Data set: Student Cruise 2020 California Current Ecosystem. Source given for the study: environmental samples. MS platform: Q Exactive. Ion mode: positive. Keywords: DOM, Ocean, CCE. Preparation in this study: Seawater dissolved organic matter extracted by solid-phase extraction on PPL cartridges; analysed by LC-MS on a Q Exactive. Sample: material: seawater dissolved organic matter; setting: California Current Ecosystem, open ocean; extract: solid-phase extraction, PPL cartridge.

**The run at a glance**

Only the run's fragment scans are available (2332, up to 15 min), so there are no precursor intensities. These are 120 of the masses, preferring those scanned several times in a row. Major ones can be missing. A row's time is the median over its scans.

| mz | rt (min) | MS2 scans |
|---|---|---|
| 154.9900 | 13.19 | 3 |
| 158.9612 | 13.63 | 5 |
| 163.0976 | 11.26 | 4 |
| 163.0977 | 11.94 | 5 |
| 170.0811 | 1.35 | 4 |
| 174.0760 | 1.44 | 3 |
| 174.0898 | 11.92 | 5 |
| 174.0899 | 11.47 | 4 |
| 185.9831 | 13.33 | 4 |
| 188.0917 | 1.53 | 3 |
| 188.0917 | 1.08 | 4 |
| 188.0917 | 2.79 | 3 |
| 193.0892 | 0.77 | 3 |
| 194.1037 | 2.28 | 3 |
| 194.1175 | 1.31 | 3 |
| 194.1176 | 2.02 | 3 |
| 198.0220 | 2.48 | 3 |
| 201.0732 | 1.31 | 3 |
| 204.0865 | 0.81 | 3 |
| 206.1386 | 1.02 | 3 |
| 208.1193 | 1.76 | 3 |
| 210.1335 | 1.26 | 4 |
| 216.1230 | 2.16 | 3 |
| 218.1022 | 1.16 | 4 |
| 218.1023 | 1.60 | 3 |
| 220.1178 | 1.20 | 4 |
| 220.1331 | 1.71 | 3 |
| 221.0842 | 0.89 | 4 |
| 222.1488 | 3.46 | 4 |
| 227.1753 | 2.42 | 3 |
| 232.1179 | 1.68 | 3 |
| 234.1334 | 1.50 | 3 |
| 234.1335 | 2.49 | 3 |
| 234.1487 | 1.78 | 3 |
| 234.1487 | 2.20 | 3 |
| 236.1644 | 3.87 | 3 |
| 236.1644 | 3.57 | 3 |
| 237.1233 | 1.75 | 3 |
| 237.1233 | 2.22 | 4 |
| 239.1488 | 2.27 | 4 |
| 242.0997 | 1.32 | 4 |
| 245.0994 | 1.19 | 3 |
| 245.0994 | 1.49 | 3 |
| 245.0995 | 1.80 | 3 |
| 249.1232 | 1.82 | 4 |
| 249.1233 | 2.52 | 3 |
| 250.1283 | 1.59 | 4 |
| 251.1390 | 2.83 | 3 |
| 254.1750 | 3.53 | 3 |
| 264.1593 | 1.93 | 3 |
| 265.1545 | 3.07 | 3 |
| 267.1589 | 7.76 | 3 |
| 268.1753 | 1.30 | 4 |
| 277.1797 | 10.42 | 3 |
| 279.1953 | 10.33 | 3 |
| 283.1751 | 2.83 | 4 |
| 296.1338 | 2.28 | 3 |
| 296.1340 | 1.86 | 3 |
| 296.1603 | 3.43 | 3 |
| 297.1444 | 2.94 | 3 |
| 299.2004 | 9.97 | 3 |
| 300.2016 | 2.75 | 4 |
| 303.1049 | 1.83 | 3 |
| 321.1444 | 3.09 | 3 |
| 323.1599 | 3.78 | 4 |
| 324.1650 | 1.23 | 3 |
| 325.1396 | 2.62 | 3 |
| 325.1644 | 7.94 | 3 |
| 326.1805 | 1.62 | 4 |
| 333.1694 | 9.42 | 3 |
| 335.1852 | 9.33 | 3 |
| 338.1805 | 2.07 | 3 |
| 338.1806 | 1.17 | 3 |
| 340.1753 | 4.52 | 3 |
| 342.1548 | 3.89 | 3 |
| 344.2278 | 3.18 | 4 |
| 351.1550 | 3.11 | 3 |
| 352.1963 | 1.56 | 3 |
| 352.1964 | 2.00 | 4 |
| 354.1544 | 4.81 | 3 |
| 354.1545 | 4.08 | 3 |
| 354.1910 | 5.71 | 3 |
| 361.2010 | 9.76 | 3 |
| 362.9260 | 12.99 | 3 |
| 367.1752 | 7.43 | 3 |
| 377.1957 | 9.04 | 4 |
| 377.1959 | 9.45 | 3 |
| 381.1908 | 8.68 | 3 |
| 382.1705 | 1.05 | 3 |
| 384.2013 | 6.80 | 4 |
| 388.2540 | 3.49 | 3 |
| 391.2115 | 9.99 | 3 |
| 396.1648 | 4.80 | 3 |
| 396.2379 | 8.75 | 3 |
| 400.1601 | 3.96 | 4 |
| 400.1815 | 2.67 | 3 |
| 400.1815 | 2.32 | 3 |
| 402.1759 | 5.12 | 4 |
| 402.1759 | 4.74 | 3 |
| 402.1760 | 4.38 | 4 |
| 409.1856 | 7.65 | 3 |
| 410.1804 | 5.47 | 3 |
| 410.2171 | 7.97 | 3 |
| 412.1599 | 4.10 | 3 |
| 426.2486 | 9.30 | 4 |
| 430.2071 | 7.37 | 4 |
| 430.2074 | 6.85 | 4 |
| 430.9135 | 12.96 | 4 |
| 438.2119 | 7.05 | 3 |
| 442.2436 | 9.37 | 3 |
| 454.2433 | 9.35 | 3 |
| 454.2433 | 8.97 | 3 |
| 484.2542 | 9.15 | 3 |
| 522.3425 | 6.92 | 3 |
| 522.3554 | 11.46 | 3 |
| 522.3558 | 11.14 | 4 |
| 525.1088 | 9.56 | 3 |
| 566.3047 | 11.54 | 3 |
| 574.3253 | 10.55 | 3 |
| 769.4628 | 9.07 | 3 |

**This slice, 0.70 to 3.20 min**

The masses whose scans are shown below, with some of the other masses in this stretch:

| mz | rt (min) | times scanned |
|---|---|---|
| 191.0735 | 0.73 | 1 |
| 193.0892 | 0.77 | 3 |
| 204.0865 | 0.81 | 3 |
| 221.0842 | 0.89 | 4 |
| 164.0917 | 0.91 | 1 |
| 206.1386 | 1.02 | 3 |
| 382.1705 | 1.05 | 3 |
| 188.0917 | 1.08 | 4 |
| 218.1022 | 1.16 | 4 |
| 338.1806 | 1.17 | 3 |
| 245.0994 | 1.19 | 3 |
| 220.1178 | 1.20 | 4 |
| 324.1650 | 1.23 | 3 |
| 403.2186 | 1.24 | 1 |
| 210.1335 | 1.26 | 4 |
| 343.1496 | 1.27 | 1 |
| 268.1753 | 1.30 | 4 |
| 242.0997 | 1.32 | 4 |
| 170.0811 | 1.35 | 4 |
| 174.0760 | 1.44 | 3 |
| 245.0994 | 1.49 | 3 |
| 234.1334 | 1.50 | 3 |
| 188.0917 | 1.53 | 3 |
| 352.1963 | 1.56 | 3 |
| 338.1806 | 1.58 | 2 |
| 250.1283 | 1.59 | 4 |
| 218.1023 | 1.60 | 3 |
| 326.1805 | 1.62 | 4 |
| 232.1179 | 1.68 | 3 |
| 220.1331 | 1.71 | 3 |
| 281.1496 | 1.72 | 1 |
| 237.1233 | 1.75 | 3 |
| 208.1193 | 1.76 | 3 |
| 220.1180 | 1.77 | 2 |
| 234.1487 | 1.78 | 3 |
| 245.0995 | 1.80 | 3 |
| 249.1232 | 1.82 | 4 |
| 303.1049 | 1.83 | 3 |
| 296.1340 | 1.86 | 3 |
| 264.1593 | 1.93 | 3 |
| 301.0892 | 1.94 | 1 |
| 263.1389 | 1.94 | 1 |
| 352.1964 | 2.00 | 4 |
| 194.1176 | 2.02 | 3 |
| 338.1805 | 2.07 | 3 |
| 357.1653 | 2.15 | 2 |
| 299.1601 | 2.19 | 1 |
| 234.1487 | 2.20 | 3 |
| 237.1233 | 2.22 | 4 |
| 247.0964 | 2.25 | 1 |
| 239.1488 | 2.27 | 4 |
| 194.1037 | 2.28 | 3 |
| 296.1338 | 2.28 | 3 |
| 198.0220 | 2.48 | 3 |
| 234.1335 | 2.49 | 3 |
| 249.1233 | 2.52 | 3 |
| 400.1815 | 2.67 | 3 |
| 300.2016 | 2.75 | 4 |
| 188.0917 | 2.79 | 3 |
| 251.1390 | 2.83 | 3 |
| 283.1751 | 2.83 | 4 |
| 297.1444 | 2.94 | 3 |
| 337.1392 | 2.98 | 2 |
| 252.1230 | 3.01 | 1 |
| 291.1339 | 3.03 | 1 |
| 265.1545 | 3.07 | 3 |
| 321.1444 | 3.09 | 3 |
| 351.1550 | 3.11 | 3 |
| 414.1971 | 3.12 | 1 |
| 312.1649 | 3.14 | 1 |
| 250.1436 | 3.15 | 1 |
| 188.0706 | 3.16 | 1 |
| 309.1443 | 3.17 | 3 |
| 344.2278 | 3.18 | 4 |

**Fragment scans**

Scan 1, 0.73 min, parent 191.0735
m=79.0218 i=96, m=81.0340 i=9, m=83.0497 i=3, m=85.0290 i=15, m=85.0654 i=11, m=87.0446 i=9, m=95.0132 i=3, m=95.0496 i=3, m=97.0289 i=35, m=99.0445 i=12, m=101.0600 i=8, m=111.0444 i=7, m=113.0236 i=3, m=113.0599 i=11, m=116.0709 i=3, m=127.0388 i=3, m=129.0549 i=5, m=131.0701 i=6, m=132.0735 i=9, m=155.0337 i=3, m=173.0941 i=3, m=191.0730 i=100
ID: The ion is best explained as C8H15O3S+.
Peaks:
  m/z 79.0218 C2H7OS+ (C6H8O2 lost)
  m/z 81.0340 C5H5O+
  m/z 85.0290 C4H5O2+ (C4H10OS lost)
  m/z 85.0654 C5H9O+ (C3H6O2S lost)
  m/z 87.0446 C4H7O2+ (C4H8OS lost)
  m/z 97.0289 C5H5O2+
  m/z 99.0445 C5H7O2+ (C3H8OS lost)
  m/z 101.0600 C5H9O2+ (C3H6OS lost)
  m/z 111.0444 C6H7O2+
  m/z 113.0599 C6H9O2+ (C2H6OS lost)
  m/z 129.0549 C6H9O3+ (C2H6S lost)
  m/z 131.0701 C6H11O3+ (C2H4S lost)
  m/z 191.0730 C8H15O3S+ precursor

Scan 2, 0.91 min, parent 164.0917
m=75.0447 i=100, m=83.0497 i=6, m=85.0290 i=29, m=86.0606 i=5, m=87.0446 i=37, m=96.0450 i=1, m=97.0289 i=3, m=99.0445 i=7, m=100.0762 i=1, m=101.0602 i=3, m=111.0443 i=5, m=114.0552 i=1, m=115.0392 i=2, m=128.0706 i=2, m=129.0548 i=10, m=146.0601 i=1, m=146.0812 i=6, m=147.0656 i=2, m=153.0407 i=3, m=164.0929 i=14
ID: The ion is C6H14NO4+. Likely class: Organooxygen compounds.
Peaks:
  m/z 75.0447 C3H7O2+ (C3H7NO2 lost)
  m/z 83.0497 C5H7O+
  m/z 85.0290 C4H5O2+
  m/z 86.0606 C4H8NO+ (C2H6O3 lost)
  m/z 87.0446 C4H7O2+ (C2H7NO2 lost)
  m/z 99.0445 C5H7O2+
  m/z 111.0443 C6H7O2+ (2 H2O + NH3 lost)
  m/z 129.0548 C6H9O3+ (H2O + NH3 lost)
  m/z 146.0812 C6H12NO3+ (H2O lost)
  m/z 164.0929 C6H14NO4+ precursor

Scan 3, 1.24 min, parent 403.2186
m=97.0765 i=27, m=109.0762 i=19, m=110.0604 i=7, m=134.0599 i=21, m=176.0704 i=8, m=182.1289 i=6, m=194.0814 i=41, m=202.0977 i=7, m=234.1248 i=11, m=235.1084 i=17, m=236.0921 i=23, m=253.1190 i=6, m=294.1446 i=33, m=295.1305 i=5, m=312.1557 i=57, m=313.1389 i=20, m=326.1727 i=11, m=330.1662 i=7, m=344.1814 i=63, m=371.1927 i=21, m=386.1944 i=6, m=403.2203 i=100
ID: Best formula C17H30N4O7 as [M+H]+; not identified further.
Peaks:
  m/z 97.0765 C5H9N2+
  m/z 109.0762 C6H9N2+
  m/z 110.0604 C6H8NO+
  m/z 134.0599 C8H8NO+
  m/z 176.0704 C10H10NO2+
  m/z 182.1289 C9H16N3O+
  m/z 194.0814 C10H12NO3+
  m/z 202.0977 C11H12N3O+
  m/z 234.1248 C14H18O3+•
  m/z 253.1190 C12H17N2O4+ (C5H14N2O3 lost)
  m/z 294.1446 C14H20N3O4+
  m/z 295.1305 C14H19N2O5+
  m/z 312.1557 C14H22N3O5+ (C3H9NO2 lost)
  m/z 326.1727 C15H24N3O5+ (C2H7NO2 lost)
  m/z 330.1662 C14H24N3O6+ (C3H7NO lost)
  m/z 344.1814 C15H26N3O6+ (C2H5NO lost)
  m/z 371.1927 C16H27N4O6+ (CH4O lost)
  m/z 386.1944 C17H28N3O7+ (NH3 lost)
  m/z 403.2203 C17H31N4O7+ precursor

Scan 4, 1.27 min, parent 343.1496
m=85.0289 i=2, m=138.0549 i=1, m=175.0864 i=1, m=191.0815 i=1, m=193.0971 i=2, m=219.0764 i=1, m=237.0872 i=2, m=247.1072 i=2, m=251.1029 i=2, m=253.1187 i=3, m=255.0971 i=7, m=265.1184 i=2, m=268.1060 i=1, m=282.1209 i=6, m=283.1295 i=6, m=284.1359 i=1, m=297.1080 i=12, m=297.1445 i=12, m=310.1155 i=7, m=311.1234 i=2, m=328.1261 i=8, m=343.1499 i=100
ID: C15H23N2O7+; most likely C15H22N2O7 as [M+H]+. No structure assigned. Likely class: Carboxylic acids and derivatives.
Peaks:
  m/z 85.0289 C4H5O2+
  m/z 138.0549 C7H8NO2+
  m/z 175.0864 C10H11N2O+ (C5H12O6 lost)
  m/z 191.0815 C10H11N2O2+ (C5H12O5 lost)
  m/z 193.0971 C10H13N2O2+ (C5H10O5 lost)
  m/z 237.0872 C11H13N2O4+ (C4H10O3 lost)
  m/z 251.1029 C12H15N2O4+ (C3H8O3 lost)
  m/z 253.1187 C12H17N2O4+ (C3H6O3 lost)
  m/z 265.1184 C13H17N2O4+ (C2H6O3 lost)
  m/z 282.1209 C13H18N2O5+•
  m/z 283.1295 C13H19N2O5+ (C2H4O2 lost)
  m/z 297.1080 C13H17N2O6+ (C2H6O lost)
  m/z 297.1445 C14H21N2O5+ (CH2O2 lost)
  m/z 343.1499 C15H23N2O7+ precursor

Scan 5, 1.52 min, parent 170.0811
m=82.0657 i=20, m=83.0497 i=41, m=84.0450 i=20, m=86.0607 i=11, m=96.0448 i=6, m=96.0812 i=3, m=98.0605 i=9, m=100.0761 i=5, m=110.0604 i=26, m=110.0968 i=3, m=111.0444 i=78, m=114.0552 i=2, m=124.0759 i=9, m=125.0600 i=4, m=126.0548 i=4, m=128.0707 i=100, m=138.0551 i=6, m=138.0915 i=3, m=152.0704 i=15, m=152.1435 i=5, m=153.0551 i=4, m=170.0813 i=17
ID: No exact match. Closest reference: 2-Acetamidophenol, CC(=O)Nc1ccccc1O ([M+H]+ 152.0706), shifted by +18.0106 (+H2O). (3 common, 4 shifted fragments) Ion formula C8H12NO3+. The link is tentative.
Peaks:
  m/z 82.0657 C5H8N+ (C3H4O3 lost)
  m/z 83.0497 C5H7O+ (C3H5NO2 lost)
  m/z 98.0605 C5H8NO+ (C3H4O2 lost)
  m/z 100.0761 C5H10NO+ (C3H2O2 lost)
  m/z 110.0604 C6H8NO+ (C2H4O2 lost)
  m/z 111.0444 C6H7O2+ (C2H5NO lost)
  m/z 128.0707 C6H10NO2+ (C2H2O lost)
  m/z 152.0704 C8H10NO2+ (H2O lost)
  m/z 170.0813 C8H12NO3+ precursor

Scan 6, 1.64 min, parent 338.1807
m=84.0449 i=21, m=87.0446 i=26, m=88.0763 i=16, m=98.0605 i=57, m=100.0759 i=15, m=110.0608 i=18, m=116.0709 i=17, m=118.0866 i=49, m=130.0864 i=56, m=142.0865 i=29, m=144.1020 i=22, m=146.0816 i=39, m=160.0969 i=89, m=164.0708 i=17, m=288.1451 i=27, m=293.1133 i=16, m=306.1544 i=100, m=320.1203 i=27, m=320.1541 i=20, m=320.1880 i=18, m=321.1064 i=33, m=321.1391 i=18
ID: C14H28NO8+; most likely C14H27NO8 as [M+H]+. No structure assigned. Likely class: Organooxygen compounds.
Peaks:
  m/z 84.0449 C4H6NO+
  m/z 87.0446 C4H7O2+
  m/z 88.0763 C4H10NO+
  m/z 98.0605 C5H8NO+
  m/z 100.0759 C5H10NO+
  m/z 110.0608 C6H8NO+
  m/z 116.0709 C5H10NO2+
  m/z 118.0866 C5H12NO2+
  m/z 130.0864 C6H12NO2+
  m/z 142.0865 C7H12NO2+ (C7H16O6 lost)
  m/z 144.1020 C7H14NO2+ (C7H14O6 lost)
  m/z 146.0816 C6H12NO3+ (C8H16O5 lost)
  m/z 160.0969 C7H14NO3+ (C7H14O5 lost)
  m/z 164.0708 C9H10NO2+
  m/z 288.1451 C13H22NO6+
  m/z 306.1544 C13H24NO7+ (CH4O lost)

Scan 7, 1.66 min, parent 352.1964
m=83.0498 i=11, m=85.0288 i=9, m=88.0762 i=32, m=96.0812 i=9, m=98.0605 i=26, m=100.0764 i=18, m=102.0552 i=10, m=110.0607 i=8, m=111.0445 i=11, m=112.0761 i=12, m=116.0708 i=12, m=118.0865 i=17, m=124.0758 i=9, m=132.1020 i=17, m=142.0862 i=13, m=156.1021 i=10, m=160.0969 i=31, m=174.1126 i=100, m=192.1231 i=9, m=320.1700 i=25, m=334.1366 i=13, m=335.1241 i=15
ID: C15H30NO8+; most likely C15H29NO8 as [M+H]+. No structure assigned. Likely class: Organooxygen compounds.
Peaks:
  m/z 83.0498 C5H7O+
  m/z 85.0288 C4H5O2+
  m/z 88.0762 C4H10NO+
  m/z 96.0812 C6H10N+
  m/z 98.0605 C5H8NO+
  m/z 100.0764 C5H10NO+
  m/z 102.0552 C4H8NO2+
  m/z 110.0607 C6H8NO+
  m/z 111.0445 C6H7O2+
  m/z 112.0761 C6H10NO+
  m/z 116.0708 C5H10NO2+
  m/z 118.0865 C5H12NO2+
  m/z 124.0758 C7H10NO+
  m/z 132.1020 C6H14NO2+
  m/z 142.0862 C7H12NO2+
  m/z 156.1021 C8H14NO2+ (C7H16O6 lost)
  m/z 160.0969 C7H14NO3+ (C8H16O5 lost)
  m/z 174.1126 C8H16NO3+ (C7H14O5 lost)
  m/z 192.1231 C8H18NO4+ (C7H12O4 lost)

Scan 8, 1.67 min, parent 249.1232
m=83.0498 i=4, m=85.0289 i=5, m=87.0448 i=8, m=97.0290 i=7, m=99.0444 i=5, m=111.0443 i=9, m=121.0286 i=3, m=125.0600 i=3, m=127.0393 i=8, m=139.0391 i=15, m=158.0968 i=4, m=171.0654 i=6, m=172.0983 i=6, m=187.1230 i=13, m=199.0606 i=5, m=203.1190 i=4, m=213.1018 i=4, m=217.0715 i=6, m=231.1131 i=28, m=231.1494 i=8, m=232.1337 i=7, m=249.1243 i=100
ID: The ion is C13H17N2O3+.
Peaks:
  m/z 83.0498 C5H7O+ (C8H10N2O2 lost)
  m/z 85.0289 C4H5O2+ (C9H12N2O lost)
  m/z 87.0448 C4H7O2+ (C9H10N2O lost)
  m/z 97.0290 C5H5O2+ (C8H12N2O lost)
  m/z 99.0444 C5H7O2+ (C8H10N2O lost)
  m/z 111.0443 C6H7O2+ (C7H10N2O lost)
  m/z 121.0286 C7H5O2+ (C6H12N2O lost)
  m/z 125.0600 C7H9O2+ (C6H8N2O lost)
  m/z 127.0393 C6H7O3+ (C7H10N2 lost)
  m/z 139.0391 C7H7O3+ (C6H10N2 lost)
  m/z 158.0968 C11H12N+ (C2H5NO3 lost)
  m/z 172.0983 C8H14NO3+ (C5H3N lost)
  m/z 187.1230 C12H15N2+ (CH2O3 lost)
  m/z 203.1190 C12H15N2O+ (CH2O2 lost)
  m/z 231.1131 C13H15N2O2+ (H2O lost)
  m/z 249.1243 C13H17N2O3+ precursor

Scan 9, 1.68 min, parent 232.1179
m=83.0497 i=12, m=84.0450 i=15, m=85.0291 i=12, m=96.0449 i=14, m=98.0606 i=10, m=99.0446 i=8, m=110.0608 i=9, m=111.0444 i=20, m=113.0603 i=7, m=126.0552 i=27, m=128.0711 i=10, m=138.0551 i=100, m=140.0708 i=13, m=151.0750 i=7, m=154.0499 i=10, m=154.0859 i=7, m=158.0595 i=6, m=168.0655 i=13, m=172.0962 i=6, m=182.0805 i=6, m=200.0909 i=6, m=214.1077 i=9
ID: The ion is C10H18NO5+.
Peaks:
  m/z 83.0497 C5H7O+ (C5H11NO4 lost)
  m/z 84.0450 C4H6NO+ (C6H12O4 lost)
  m/z 85.0291 C4H5O2+ (C6H13NO3 lost)
  m/z 96.0449 C5H6NO+ (C5H12O4 lost)
  m/z 98.0606 C5H8NO+ (C5H10O4 lost)
  m/z 99.0446 C5H7O2+ (C5H11NO3 lost)
  m/z 110.0608 C6H8NO+ (C4H10O4 lost)
  m/z 111.0444 C6H7O2+ (C4H11NO3 lost)
  m/z 113.0603 C6H9O2+ (C4H9NO3 lost)
  m/z 126.0552 C6H8NO2+ (C4H10O3 lost)
  m/z 128.0711 C6H10NO2+ (C4H8O3 lost)
  m/z 138.0551 C7H8NO2+
  m/z 140.0708 C7H10NO2+ (C3H8O3 lost)
  m/z 151.0750 C9H11O2+
  m/z 154.0499 C7H8NO3+
  m/z 154.0859 C8H12NO2+ (C2H6O3 lost)
  m/z 168.0655 C8H10NO3+
  m/z 214.1077 C10H16NO4+ (H2O lost)

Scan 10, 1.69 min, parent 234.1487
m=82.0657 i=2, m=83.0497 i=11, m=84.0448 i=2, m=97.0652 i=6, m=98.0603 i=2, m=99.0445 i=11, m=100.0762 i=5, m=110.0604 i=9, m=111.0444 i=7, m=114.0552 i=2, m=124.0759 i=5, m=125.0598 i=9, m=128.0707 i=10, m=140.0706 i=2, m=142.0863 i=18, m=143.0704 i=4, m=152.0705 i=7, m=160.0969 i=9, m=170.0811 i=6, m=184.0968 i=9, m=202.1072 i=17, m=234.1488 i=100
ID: The ion is C14H20NO2+.
Peaks:
  m/z 82.0657 C5H8N+ (C9H12O2 lost)
  m/z 83.0497 C5H7O+ (C9H13NO lost)
  m/z 84.0448 C4H6NO+ (C10H14O lost)
  m/z 97.0652 C6H9O+ (C8H11NO lost)
  m/z 98.0603 C5H8NO+ (C9H12O lost)
  m/z 99.0445 C5H7O2+ (C9H13N lost)
  m/z 100.0762 C5H10NO+ (C9H10O lost)
  m/z 110.0604 C6H8NO+ (C8H12O lost)
  m/z 111.0444 C6H7O2+ (C8H13N lost)
  m/z 114.0552 C5H8NO2+ (C9H12 lost)
  m/z 124.0759 C7H10NO+ (C7H10O lost)
  m/z 125.0598 C7H9O2+ (C7H11N lost)
  m/z 128.0707 C6H10NO2+ (C8H10 lost)
  m/z 140.0706 C7H10NO2+ (C7H10 lost)
  m/z 142.0863 C7H12NO2+ (C7H8 lost)
  m/z 152.0705 C8H10NO2+ (C6H10 lost)
  m/z 234.1488 C14H20NO2+ precursor

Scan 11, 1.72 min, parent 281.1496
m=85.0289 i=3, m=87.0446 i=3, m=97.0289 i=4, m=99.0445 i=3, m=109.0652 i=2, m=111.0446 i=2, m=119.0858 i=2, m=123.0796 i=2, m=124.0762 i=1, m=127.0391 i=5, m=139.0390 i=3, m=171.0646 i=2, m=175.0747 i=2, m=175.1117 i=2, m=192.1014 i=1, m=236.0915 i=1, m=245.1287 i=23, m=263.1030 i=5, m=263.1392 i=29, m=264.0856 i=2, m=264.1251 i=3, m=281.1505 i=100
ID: The ion is C14H21N2O4+.
Peaks:
  m/z 85.0289 C4H5O2+ (C10H16N2O2 lost)
  m/z 87.0446 C4H7O2+ (C10H14N2O2 lost)
  m/z 97.0289 C5H5O2+ (C9H16N2O2 lost)
  m/z 99.0445 C5H7O2+ (C9H14N2O2 lost)
  m/z 109.0652 C7H9O+ (C7H12N2O3 lost)
  m/z 111.0446 C6H7O2+ (C8H14N2O2 lost)
  m/z 119.0858 C9H11+ (C5H10N2O4 lost)
  m/z 124.0762 C7H10NO+ (C7H11NO3 lost)
  m/z 127.0391 C6H7O3+ (C8H14N2O lost)
  m/z 139.0390 C7H7O3+ (C7H14N2O lost)
  m/z 175.1117 C12H15O+ (C2H6N2O3 lost)
  m/z 245.1287 C14H17N2O2+ (2 H2O lost)
  m/z 263.1392 C14H19N2O3+ (H2O lost)
  m/z 281.1505 C14H21N2O4+ precursor

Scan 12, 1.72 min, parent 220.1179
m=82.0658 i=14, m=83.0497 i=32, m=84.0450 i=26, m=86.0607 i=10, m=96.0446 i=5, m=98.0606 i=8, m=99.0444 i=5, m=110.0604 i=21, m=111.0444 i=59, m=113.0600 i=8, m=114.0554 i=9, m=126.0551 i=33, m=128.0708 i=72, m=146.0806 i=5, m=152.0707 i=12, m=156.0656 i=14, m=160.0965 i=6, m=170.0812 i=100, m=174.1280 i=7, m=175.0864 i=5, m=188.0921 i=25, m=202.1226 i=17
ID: C9H18NO5+; most likely C9H17NO5 as [M+H]+. No structure assigned. Likely class: Organooxygen compounds.
Peaks:
  m/z 82.0658 C5H8N+ (C4H10O5 lost)
  m/z 83.0497 C5H7O+ (C4H11NO4 lost)
  m/z 84.0450 C4H6NO+ (C5H12O4 lost)
  m/z 86.0607 C4H8NO+ (C5H10O4 lost)
  m/z 96.0446 C5H6NO+
  m/z 98.0606 C5H8NO+ (C4H10O4 lost)
  m/z 99.0444 C5H7O2+ (C4H11NO3 lost)
  m/z 110.0604 C6H8NO+
  m/z 111.0444 C6H7O2+
  m/z 113.0600 C6H9O2+ (C3H9NO3 lost)
  m/z 114.0554 C5H8NO2+ (C4H10O3 lost)
  m/z 126.0551 C6H8NO2+
  m/z 128.0708 C6H10NO2+ (C3H8O3 lost)
  m/z 146.0806 C6H12NO3+ (C3H6O2 lost)
  m/z 152.0707 C8H10NO2+
  m/z 156.0656 C7H10NO3+
  m/z 160.0965 C7H14NO3+ (C2H4O2 lost)
  m/z 170.0812 C8H12NO3+
  m/z 188.0921 C8H14NO4+ (CH4O lost)

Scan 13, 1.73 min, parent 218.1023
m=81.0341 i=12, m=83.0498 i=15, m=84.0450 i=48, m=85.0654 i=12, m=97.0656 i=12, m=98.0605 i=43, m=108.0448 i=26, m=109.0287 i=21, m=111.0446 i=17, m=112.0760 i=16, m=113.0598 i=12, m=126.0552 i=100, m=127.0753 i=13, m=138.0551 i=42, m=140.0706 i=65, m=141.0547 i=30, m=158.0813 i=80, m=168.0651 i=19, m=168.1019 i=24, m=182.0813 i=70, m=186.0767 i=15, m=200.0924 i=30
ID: The ion is C9H16NO5+.
Peaks:
  m/z 81.0341 C5H5O+ (C4H11NO4 lost)
  m/z 83.0498 C5H7O+ (C4H9NO4 lost)
  m/z 84.0450 C4H6NO+ (C5H10O4 lost)
  m/z 85.0654 C5H9O+ (C4H7NO4 lost)
  m/z 97.0656 C6H9O+ (C3H7NO4 lost)
  m/z 98.0605 C5H8NO+ (C4H8O4 lost)
  m/z 108.0448 C6H6NO+
  m/z 109.0287 C6H5O2+
  m/z 111.0446 C6H7O2+ (C3H9NO3 lost)
  m/z 112.0760 C6H10NO+ (C3H6O4 lost)
  m/z 113.0598 C6H9O2+ (C3H7NO3 lost)
  m/z 126.0552 C6H8NO2+ (C3H8O3 lost)
  m/z 127.0753 C7H11O2+ (C2H5NO3 lost)
  m/z 138.0551 C7H8NO2+
  m/z 140.0706 C7H10NO2+ (C2H6O3 lost)
  m/z 141.0547 C7H9O3+ (C2H7NO2 lost)
  m/z 158.0813 C7H12NO3+ (C2H4O2 lost)
  m/z 168.0651 C8H10NO3+
  m/z 182.0813 C9H12NO3+ (2 H2O lost)
  m/z 186.0767 C8H12NO4+ (CH4O lost)
  m/z 200.0924 C9H14NO4+ (H2O lost)

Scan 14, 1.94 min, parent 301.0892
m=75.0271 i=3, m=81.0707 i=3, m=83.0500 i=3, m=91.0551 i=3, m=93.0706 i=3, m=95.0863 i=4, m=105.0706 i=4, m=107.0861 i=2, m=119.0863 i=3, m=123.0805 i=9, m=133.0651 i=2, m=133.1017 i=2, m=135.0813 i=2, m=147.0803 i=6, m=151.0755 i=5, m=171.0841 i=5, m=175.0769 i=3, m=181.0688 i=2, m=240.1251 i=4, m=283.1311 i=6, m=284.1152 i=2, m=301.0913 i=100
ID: C11H18NaO8+; most likely C11H18O8 as [M+Na]+. No structure assigned. Another ion of the same compound would help confirm this.
Peaks:
  m/z 81.0707 C6H9+
  m/z 83.0500 C5H7O+
  m/z 91.0551 C7H7+
  m/z 93.0706 C7H9+
  m/z 95.0863 C7H11+
  m/z 105.0706 C8H9+
  m/z 107.0861 C8H11+ (C3H7NaO8 lost)
  m/z 119.0863 C9H11+
  m/z 123.0805 C8H11O+ (C3H7NaO7 lost)
  m/z 133.0651 C9H9O+
  m/z 135.0813 C9H11O+
  m/z 147.0803 C10H11O+
  m/z 151.0755 C9H11O2+
  m/z 301.0913 C11H18NaO8+ precursor

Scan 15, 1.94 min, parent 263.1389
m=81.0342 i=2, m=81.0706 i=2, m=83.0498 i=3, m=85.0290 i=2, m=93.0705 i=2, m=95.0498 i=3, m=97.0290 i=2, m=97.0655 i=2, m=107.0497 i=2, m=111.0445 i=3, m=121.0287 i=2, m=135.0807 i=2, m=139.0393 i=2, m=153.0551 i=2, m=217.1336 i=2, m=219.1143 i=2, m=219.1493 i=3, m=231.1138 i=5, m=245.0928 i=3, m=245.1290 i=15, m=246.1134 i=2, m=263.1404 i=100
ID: Ion formula probably C14H19N2O3+. A better scan would help confirm this.
Peaks:
  m/z 81.0342 C5H5O+ (C9H14N2O2 lost)
  m/z 81.0706 C6H9+ (C8H10N2O3 lost)
  m/z 83.0498 C5H7O+ (C9H12N2O2 lost)
  m/z 85.0290 C4H5O2+ (C10H14N2O lost)
  m/z 93.0705 C7H9+ (C7H10N2O3 lost)
  m/z 95.0498 C6H7O+ (C8H12N2O2 lost)
  m/z 97.0290 C5H5O2+ (C9H14N2O lost)
  m/z 97.0655 C6H9O+ (C8H10N2O2 lost)
  m/z 107.0497 C7H7O+ (C7H12N2O2 lost)
  m/z 111.0445 C6H7O2+ (C8H12N2O lost)
  m/z 121.0287 C7H5O2+ (C7H14N2O lost)
  m/z 135.0807 C9H11O+ (C5H8N2O2 lost)
  m/z 139.0393 C7H7O3+ (C7H12N2 lost)
  m/z 153.0551 C8H9O3+ (C6H10N2 lost)
  m/z 217.1336 C13H17N2O+ (CH2O2 lost)
  m/z 219.1143 C12H15N2O2+ (C2H4O lost)
  m/z 219.1493 C13H19N2O+ (CO2 lost)
  m/z 231.1138 C13H15N2O2+ (CH4O lost)
  m/z 245.1290 C14H17N2O2+ (H2O lost)
  m/z 246.1134 C14H16NO3+ (NH3 lost)
  m/z 263.1404 C14H19N2O3+ precursor

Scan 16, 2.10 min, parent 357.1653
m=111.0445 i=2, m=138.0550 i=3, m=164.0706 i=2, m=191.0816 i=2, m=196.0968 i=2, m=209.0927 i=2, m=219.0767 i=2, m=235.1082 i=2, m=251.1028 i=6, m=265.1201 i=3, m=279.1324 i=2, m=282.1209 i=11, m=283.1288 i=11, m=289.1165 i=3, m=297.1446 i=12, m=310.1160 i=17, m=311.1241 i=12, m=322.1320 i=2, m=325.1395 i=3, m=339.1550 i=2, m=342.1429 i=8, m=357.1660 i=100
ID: Ion formula probably C16H25N2O7+.
Peaks:
  m/z 111.0445 C6H7O2+
  m/z 138.0550 C7H8NO2+
  m/z 164.0706 C9H10NO2+ (C7H15NO5 lost)
  m/z 191.0816 C10H11N2O2+ (C6H14O5 lost)
  m/z 196.0968 C10H14NO3+ (C6H11NO4 lost)
  m/z 209.0927 C10H13N2O3+ (C6H12O4 lost)
  m/z 235.1082 C12H15N2O3+ (C4H10O4 lost)
  m/z 251.1028 C12H15N2O4+ (C4H10O3 lost)
  m/z 265.1201 C13H17N2O4+ (C3H8O3 lost)
  m/z 282.1209 C13H18N2O5+•
  m/z 283.1288 C13H19N2O5+ (C3H6O2 lost)
  m/z 289.1165 C12H19NO7+•
  m/z 297.1446 C14H21N2O5+ (C2H4O2 lost)
  m/z 310.1160 C14H18N2O6+•
  m/z 311.1241 C14H19N2O6+ (C2H6O lost)
  m/z 325.1395 C15H21N2O6+ (CH4O lost)
  m/z 339.1550 C16H23N2O6+ (H2O lost)
  m/z 342.1429 C15H22N2O7+•
  m/z 357.1660 C16H25N2O7+ precursor

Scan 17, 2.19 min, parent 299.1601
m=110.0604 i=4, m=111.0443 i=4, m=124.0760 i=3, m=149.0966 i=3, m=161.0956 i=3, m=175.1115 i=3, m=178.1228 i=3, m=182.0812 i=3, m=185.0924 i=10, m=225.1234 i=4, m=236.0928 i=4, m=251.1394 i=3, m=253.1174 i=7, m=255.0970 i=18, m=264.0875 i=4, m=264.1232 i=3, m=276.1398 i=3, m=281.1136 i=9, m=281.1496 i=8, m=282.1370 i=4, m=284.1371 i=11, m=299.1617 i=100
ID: C14H23N2O5+; most likely C14H22N2O5 as [M+H]+. No structure assigned.
Peaks:
  m/z 110.0604 C6H8NO+ (C8H15NO4 lost)
  m/z 111.0443 C6H7O2+ (C8H16N2O3 lost)
  m/z 124.0760 C7H10NO+ (C7H13NO4 lost)
  m/z 149.0966 C10H13O+ (C4H10N2O4 lost)
  m/z 175.1115 C12H15O+ (C2H8N2O4 lost)
  m/z 178.1228 C11H16NO+ (C3H7NO4 lost)
  m/z 182.0812 C9H12NO3+ (C5H11NO2 lost)
  m/z 185.0924 C8H13N2O3+ (C6H10O2 lost)
  m/z 225.1234 C11H17N2O3+ (C3H6O2 lost)
  m/z 236.0928 C12H14NO4+
  m/z 251.1394 C13H19N2O3+ (CH4O2 lost)
  m/z 264.1232 C14H18NO4+ (H2O + NH3 lost)
  m/z 281.1496 C14H21N2O4+ (H2O lost)
  m/z 284.1371 C13H20N2O5+•
  m/z 299.1617 C14H23N2O5+ precursor

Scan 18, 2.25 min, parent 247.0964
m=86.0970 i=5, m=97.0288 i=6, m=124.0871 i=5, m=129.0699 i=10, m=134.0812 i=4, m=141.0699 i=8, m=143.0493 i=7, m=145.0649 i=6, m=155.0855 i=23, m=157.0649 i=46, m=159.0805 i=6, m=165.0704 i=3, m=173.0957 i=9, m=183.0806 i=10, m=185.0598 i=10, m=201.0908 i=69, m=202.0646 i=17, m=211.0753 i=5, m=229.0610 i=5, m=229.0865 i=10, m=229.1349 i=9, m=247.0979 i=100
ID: The ion is C14H15O4+.
Peaks:
  m/z 97.0288 C5H5O2+ (C9H10O2 lost)
  m/z 129.0699 C10H9+ (C4H6O4 lost)
  m/z 141.0699 C11H9+ (C3H6O4 lost)
  m/z 143.0493 C10H7O+ (C4H8O3 lost)
  m/z 145.0649 C10H9O+ (C4H6O3 lost)
  m/z 155.0855 C12H11+ (C2H4O4 lost)
  m/z 157.0649 C11H9O+ (C3H6O3 lost)
  m/z 159.0805 C11H11O+ (C3H4O3 lost)
  m/z 165.0704 C13H9+
  m/z 173.0957 C12H13O+ (C2H2O3 lost)
  m/z 183.0806 C13H11O+ (CH2O2 + H2O lost)
  m/z 185.0598 C12H9O2+ (C2H6O2 lost)
  m/z 201.0908 C13H13O2+ (CH2O2 lost)
  m/z 211.0753 C14H11O2+ (2 H2O lost)
  m/z 229.0865 C14H13O3+ (H2O lost)
  m/z 247.0979 C14H15O4+ precursor

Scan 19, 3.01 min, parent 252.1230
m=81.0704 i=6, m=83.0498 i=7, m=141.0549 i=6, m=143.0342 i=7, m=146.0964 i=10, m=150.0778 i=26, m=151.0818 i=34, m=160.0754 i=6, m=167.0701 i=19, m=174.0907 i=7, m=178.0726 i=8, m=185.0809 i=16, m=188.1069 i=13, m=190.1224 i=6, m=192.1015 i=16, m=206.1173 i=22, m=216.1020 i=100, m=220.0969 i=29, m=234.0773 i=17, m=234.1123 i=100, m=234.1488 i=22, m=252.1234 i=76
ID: C13H18NO4+; most likely C13H17NO4 as [M+H]+. No structure assigned.
Peaks:
  m/z 81.0704 C6H9+ (C7H9NO4 lost)
  m/z 83.0498 C5H7O+ (C8H11NO3 lost)
  m/z 141.0549 C7H9O3+ (C6H9NO lost)
  m/z 143.0342 C6H7O4+ (C7H11N lost)
  m/z 146.0964 C10H12N+ (C3H6O4 lost)
  m/z 160.0754 C10H10NO+ (C3H8O3 lost)
  m/z 167.0701 C9H11O3+ (C4H7NO lost)
  m/z 185.0809 C9H13O4+ (C4H5N lost)
  m/z 188.1069 C12H14NO+ (CH2O2 + H2O lost)
  m/z 190.1224 C12H16NO+ (CH2O3 lost)
  m/z 206.1173 C12H16NO2+ (CH2O2 lost)
  m/z 216.1020 C13H14NO2+ (2 H2O lost)
  m/z 220.0969 C12H14NO3+ (CH4O lost)
  m/z 234.1123 C13H16NO3+ (H2O lost)
  m/z 252.1234 C13H18NO4+ precursor

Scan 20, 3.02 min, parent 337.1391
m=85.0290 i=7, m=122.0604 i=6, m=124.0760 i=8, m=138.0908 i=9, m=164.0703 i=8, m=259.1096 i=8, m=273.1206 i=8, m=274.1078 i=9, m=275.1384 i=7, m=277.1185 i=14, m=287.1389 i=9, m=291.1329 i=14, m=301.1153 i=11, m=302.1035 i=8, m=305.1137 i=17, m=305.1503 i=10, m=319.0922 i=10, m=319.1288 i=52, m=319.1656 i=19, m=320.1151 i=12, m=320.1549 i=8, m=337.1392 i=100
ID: The ion is C16H21N2O6+.
Peaks:
  m/z 85.0290 C4H5O2+
  m/z 122.0604 C7H8NO+
  m/z 124.0760 C7H10NO+
  m/z 138.0908 C8H12NO+ (C8H9NO5 lost)
  m/z 164.0703 C9H10NO2+ (C7H11NO4 lost)
  m/z 273.1206 C12H19NO6+•
  m/z 274.1078 C15H16NO4+ (CH5NO2 lost)
  m/z 277.1185 C14H17N2O4+ (C2H4O2 lost)
  m/z 302.1035 C16H16NO5+ (H2O + NH3 lost)
  m/z 305.1137 C15H17N2O5+ (CH4O lost)
  m/z 319.1288 C16H19N2O5+ (H2O lost)
  m/z 320.1151 C16H18NO6+ (NH3 lost)
  m/z 337.1392 C16H21N2O6+ precursor

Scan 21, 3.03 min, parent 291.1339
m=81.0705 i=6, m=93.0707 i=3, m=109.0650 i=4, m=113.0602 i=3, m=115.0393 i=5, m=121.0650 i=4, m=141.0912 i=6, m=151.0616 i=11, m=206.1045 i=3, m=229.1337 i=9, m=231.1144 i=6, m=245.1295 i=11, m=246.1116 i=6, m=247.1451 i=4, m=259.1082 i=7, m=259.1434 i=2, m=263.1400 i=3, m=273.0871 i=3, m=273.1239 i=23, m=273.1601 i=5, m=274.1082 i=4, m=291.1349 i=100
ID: The ion is C15H19N2O4+.
Peaks:
  m/z 81.0705 C6H9+
  m/z 93.0707 C7H9+ (C8H10N2O4 lost)
  m/z 109.0650 C7H9O+ (C8H10N2O3 lost)
  m/z 113.0602 C6H9O2+ (C9H10N2O2 lost)
  m/z 115.0393 C5H7O3+ (C10H12N2O lost)
  m/z 121.0650 C8H9O+ (C7H10N2O3 lost)
  m/z 141.0912 C8H13O2+ (C7H6N2O2 lost)
  m/z 229.1337 C14H17N2O+ (CH2O3 lost)
  m/z 231.1144 C13H15N2O2+ (C2H4O2 lost)
  m/z 245.1295 C14H17N2O2+ (CH2O2 lost)
  m/z 247.1451 C14H19N2O2+ (CO2 lost)
  m/z 259.1082 C14H15N2O3+ (CH4O lost)
  m/z 263.1400 C14H19N2O3+ (CO lost)
  m/z 273.1239 C15H17N2O3+ (H2O lost)
  m/z 274.1082 C15H16NO4+ (NH3 lost)
  m/z 291.1349 C15H19N2O4+ precursor

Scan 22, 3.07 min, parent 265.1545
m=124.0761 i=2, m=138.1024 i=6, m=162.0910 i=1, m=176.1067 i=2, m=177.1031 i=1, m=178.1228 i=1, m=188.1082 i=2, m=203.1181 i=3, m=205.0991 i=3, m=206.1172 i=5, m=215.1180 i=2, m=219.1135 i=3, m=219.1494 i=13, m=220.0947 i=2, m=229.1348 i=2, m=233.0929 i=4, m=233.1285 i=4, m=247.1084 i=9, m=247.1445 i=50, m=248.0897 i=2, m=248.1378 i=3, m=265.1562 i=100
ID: The ion is C14H21N2O3+.
Peaks:
  m/z 203.1181 C12H15N2O+ (C2H6O2 lost)
  m/z 215.1180 C13H15N2O+
  m/z 219.1135 C12H15N2O2+ (C2H6O lost)
  m/z 219.1494 C13H19N2O+ (CH2O2 lost)
  m/z 229.1348 C14H17N2O+ (2 H2O lost)
  m/z 233.1285 C13H17N2O2+ (CH4O lost)
  m/z 247.1445 C14H19N2O2+ (H2O lost)
  m/z 265.1562 C14H21N2O3+ precursor

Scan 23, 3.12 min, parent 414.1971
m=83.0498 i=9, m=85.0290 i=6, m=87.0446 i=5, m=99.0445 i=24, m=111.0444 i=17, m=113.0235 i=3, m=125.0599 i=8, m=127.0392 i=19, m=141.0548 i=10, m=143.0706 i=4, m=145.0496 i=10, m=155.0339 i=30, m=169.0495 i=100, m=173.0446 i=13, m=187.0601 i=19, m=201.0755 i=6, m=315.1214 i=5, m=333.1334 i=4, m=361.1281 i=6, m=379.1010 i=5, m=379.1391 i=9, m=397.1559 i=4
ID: C16H32NO11+; most likely C16H28O11 as [M+NH4]+. No structure assigned. Likely class: Organooxygen compounds.
Peaks:
  m/z 83.0498 C5H7O+
  m/z 85.0290 C4H5O2+
  m/z 87.0446 C4H7O2+
  m/z 99.0445 C5H7O2+
  m/z 111.0444 C6H7O2+
  m/z 125.0599 C7H9O2+
  m/z 127.0392 C6H7O3+
  m/z 141.0548 C7H9O3+
  m/z 143.0706 C7H11O3+
  m/z 145.0496 C6H9O4+
  m/z 155.0339 C7H7O4+
  m/z 169.0495 C8H9O4+
  m/z 173.0446 C7H9O5+
  m/z 187.0601 C8H11O5+
  m/z 201.0755 C9H13O5+

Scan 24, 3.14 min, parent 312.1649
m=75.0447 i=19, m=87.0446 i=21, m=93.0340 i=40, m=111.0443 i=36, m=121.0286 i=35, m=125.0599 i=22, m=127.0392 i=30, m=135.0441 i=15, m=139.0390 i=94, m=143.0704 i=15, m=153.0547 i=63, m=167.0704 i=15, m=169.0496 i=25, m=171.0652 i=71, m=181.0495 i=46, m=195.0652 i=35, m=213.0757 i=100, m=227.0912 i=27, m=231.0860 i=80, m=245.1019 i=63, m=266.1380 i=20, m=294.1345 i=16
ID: C12H26NO8+; most likely C12H22O8 as [M+NH4]+. No structure assigned.
Peaks:
  m/z 75.0447 C3H7O2+
  m/z 87.0446 C4H7O2+
  m/z 93.0340 C6H5O+
  m/z 111.0443 C6H7O2+
  m/z 121.0286 C7H5O2+
  m/z 125.0599 C7H9O2+
  m/z 127.0392 C6H7O3+
  m/z 135.0441 C8H7O2+
  m/z 139.0390 C7H7O3+
  m/z 143.0704 C7H11O3+
  m/z 153.0547 C8H9O3+
  m/z 167.0704 C9H11O3+
  m/z 169.0496 C8H9O4+
  m/z 171.0652 C8H11O4+
  m/z 181.0495 C9H9O4+
  m/z 195.0652 C10H11O4+
  m/z 213.0757 C10H13O5+
  m/z 227.0912 C11H15O5+
  m/z 245.1019 C11H17O6+

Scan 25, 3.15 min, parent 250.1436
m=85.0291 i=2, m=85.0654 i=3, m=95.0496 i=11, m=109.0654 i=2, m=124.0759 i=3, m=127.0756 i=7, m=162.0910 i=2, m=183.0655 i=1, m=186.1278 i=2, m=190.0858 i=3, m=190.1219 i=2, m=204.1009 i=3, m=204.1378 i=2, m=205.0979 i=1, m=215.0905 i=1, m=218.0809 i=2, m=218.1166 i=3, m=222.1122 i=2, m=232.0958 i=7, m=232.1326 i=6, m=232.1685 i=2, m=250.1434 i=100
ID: Ion formula probably C14H20NO3+. May be an in-source fragment.

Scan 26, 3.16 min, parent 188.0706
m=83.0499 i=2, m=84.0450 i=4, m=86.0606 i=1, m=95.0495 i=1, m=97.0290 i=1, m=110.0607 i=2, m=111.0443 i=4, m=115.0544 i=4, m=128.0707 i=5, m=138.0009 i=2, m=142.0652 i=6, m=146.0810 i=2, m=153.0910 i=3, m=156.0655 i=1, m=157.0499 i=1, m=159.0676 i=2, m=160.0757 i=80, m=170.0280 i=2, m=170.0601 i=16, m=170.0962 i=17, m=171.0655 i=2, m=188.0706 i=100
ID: The ion is C11H10NO2+.
Peaks:
  m/z 84.0450 C4H6NO+ (C7H4O lost)
  m/z 111.0443 C6H7O2+ (C5H3N lost)
  m/z 115.0544 C9H7+ (C2H3NO2 lost)
  m/z 142.0652 C10H8N+ (CH2O2 lost)
  m/z 160.0757 C10H10NO+ (CO lost)
  m/z 170.0601 C11H8NO+ (H2O lost)
  m/z 188.0706 C11H10NO2+ precursor

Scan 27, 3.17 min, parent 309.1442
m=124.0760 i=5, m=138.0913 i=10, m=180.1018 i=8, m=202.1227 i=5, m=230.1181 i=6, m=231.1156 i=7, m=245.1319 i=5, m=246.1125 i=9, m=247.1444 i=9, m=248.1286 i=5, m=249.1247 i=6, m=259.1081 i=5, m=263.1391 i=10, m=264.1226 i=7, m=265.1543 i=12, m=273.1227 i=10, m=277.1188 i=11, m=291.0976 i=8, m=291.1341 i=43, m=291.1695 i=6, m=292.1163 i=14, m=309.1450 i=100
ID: The ion is C15H21N2O5+.
Peaks:
  m/z 124.0760 C7H10NO+ (C8H11NO4 lost)
  m/z 138.0913 C8H12NO+ (C7H9NO4 lost)
  m/z 180.1018 C10H14NO2+ (C5H7NO3 lost)
  m/z 202.1227 C13H16NO+ (C2H5NO4 lost)
  m/z 230.1181 C14H16NO2+ (CH5NO3 lost)
  m/z 246.1125 C14H16NO3+ (CH5NO2 lost)
  m/z 247.1444 C14H19N2O2+ (CH2O3 lost)
  m/z 248.1286 C14H18NO3+ (CH3NO2 lost)
  m/z 249.1247 C13H17N2O3+ (C2H4O2 lost)
  m/z 259.1081 C14H15N2O3+
  m/z 263.1391 C14H19N2O3+ (CH2O2 lost)
  m/z 277.1188 C14H17N2O4+ (CH4O lost)
  m/z 291.1341 C15H19N2O4+ (H2O lost)
  m/z 309.1450 C15H21N2O5+ precursor

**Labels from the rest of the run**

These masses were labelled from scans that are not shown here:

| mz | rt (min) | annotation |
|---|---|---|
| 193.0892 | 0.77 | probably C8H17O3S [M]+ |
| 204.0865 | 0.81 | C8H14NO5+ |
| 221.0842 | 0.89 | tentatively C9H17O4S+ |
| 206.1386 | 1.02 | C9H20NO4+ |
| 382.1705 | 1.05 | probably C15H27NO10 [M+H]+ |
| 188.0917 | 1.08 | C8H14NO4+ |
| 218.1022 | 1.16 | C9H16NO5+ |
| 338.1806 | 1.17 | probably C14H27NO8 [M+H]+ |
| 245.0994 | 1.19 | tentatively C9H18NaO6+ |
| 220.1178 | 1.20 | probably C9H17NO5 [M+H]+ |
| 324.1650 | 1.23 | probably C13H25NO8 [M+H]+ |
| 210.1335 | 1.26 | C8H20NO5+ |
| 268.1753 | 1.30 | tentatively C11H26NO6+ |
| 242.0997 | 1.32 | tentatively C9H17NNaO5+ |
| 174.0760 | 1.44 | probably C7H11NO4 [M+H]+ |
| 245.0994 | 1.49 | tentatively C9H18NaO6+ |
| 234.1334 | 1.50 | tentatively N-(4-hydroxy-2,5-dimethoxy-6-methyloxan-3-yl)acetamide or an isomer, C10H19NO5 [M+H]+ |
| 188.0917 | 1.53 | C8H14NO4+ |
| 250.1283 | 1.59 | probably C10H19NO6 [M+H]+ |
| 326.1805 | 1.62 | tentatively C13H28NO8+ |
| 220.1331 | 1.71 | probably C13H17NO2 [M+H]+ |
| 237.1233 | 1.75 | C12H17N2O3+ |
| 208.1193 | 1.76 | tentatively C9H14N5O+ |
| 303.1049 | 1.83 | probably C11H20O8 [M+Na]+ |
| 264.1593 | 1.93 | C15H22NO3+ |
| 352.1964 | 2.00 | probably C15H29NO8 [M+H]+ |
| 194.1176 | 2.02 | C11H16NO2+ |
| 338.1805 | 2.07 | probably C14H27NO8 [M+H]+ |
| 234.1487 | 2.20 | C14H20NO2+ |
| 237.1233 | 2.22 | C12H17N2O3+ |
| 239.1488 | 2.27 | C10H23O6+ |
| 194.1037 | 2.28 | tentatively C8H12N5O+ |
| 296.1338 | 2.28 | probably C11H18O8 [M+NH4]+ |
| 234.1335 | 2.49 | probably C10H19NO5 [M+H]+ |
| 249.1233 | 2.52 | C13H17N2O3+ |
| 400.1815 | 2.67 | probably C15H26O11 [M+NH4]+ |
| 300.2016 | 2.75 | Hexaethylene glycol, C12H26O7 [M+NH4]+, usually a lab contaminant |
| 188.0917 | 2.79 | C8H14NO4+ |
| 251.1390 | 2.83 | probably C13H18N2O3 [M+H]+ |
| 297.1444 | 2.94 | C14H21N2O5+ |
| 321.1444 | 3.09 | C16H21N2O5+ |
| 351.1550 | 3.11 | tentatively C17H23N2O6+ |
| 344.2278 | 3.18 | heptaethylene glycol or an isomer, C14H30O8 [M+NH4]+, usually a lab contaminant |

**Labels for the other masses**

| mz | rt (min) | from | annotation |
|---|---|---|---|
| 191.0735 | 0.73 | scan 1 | C8H15O3S+ |
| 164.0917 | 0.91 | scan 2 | C6H14NO4+ |
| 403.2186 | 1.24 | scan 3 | probably C17H30N4O7 [M+H]+ |
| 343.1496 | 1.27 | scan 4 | probably C15H22N2O7 [M+H]+ |
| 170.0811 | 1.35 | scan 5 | C8H12NO3+ |
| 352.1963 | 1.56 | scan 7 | probably C15H29NO8 [M+H]+ |
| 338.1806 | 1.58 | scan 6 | probably C14H27NO8 [M+H]+ |
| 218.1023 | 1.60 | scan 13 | C9H16NO5+ |
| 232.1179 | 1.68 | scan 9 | C10H18NO5+ |
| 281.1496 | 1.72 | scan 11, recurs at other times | C14H21N2O4+ (perhaps background, or a peak's tail) |
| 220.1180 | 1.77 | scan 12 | probably C9H17NO5 [M+H]+ |
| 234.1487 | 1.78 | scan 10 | C14H20NO2+ |
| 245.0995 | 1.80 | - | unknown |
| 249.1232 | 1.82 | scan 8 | C13H17N2O3+ |
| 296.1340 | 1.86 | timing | probably [M+NH4]+ of the molecule that gives 301.0892 (C11H18O8) |
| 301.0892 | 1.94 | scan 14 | probably C11H18O8 [M+Na]+ |
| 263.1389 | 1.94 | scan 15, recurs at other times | tentatively C14H19N2O3+ (perhaps background, or a peak's tail) |
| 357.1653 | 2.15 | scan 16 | tentatively C16H25N2O7+ |
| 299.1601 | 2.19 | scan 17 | probably C14H22N2O5 [M+H]+ |
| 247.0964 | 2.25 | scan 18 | C14H15O4+ |
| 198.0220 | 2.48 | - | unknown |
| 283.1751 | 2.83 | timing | probably [M+H]+ of the molecule that gives 300.2016 (Hexaethylene glycol), usually a lab contaminant |
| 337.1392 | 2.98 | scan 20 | C16H21N2O6+ |
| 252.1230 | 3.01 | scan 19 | probably C13H17NO4 [M+H]+ |
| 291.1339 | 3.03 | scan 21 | C15H19N2O4+ |
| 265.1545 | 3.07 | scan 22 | C14H21N2O3+ |
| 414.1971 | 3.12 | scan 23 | probably C16H28O11 [M+NH4]+ |
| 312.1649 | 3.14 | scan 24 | probably C12H22O8 [M+NH4]+ |
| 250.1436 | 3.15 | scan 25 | tentatively C14H20NO3+ |
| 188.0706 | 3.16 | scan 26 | C11H10NO2+ |
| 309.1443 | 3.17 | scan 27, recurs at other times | C15H21N2O5+ (perhaps background, or a peak's tail) |

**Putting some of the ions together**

- At 1.94 min, 2 masses probably come from one molecule, C11H18O8: 301.0892 [M+Na]+ and 296.1340 [M+NH4]+.
- At 2.75 min, 2 masses probably come from one molecule, Hexaethylene glycol (C12H26O7), usually a lab contaminant: 300.2016 [M+NH4]+ and 283.1751 [M+H]+.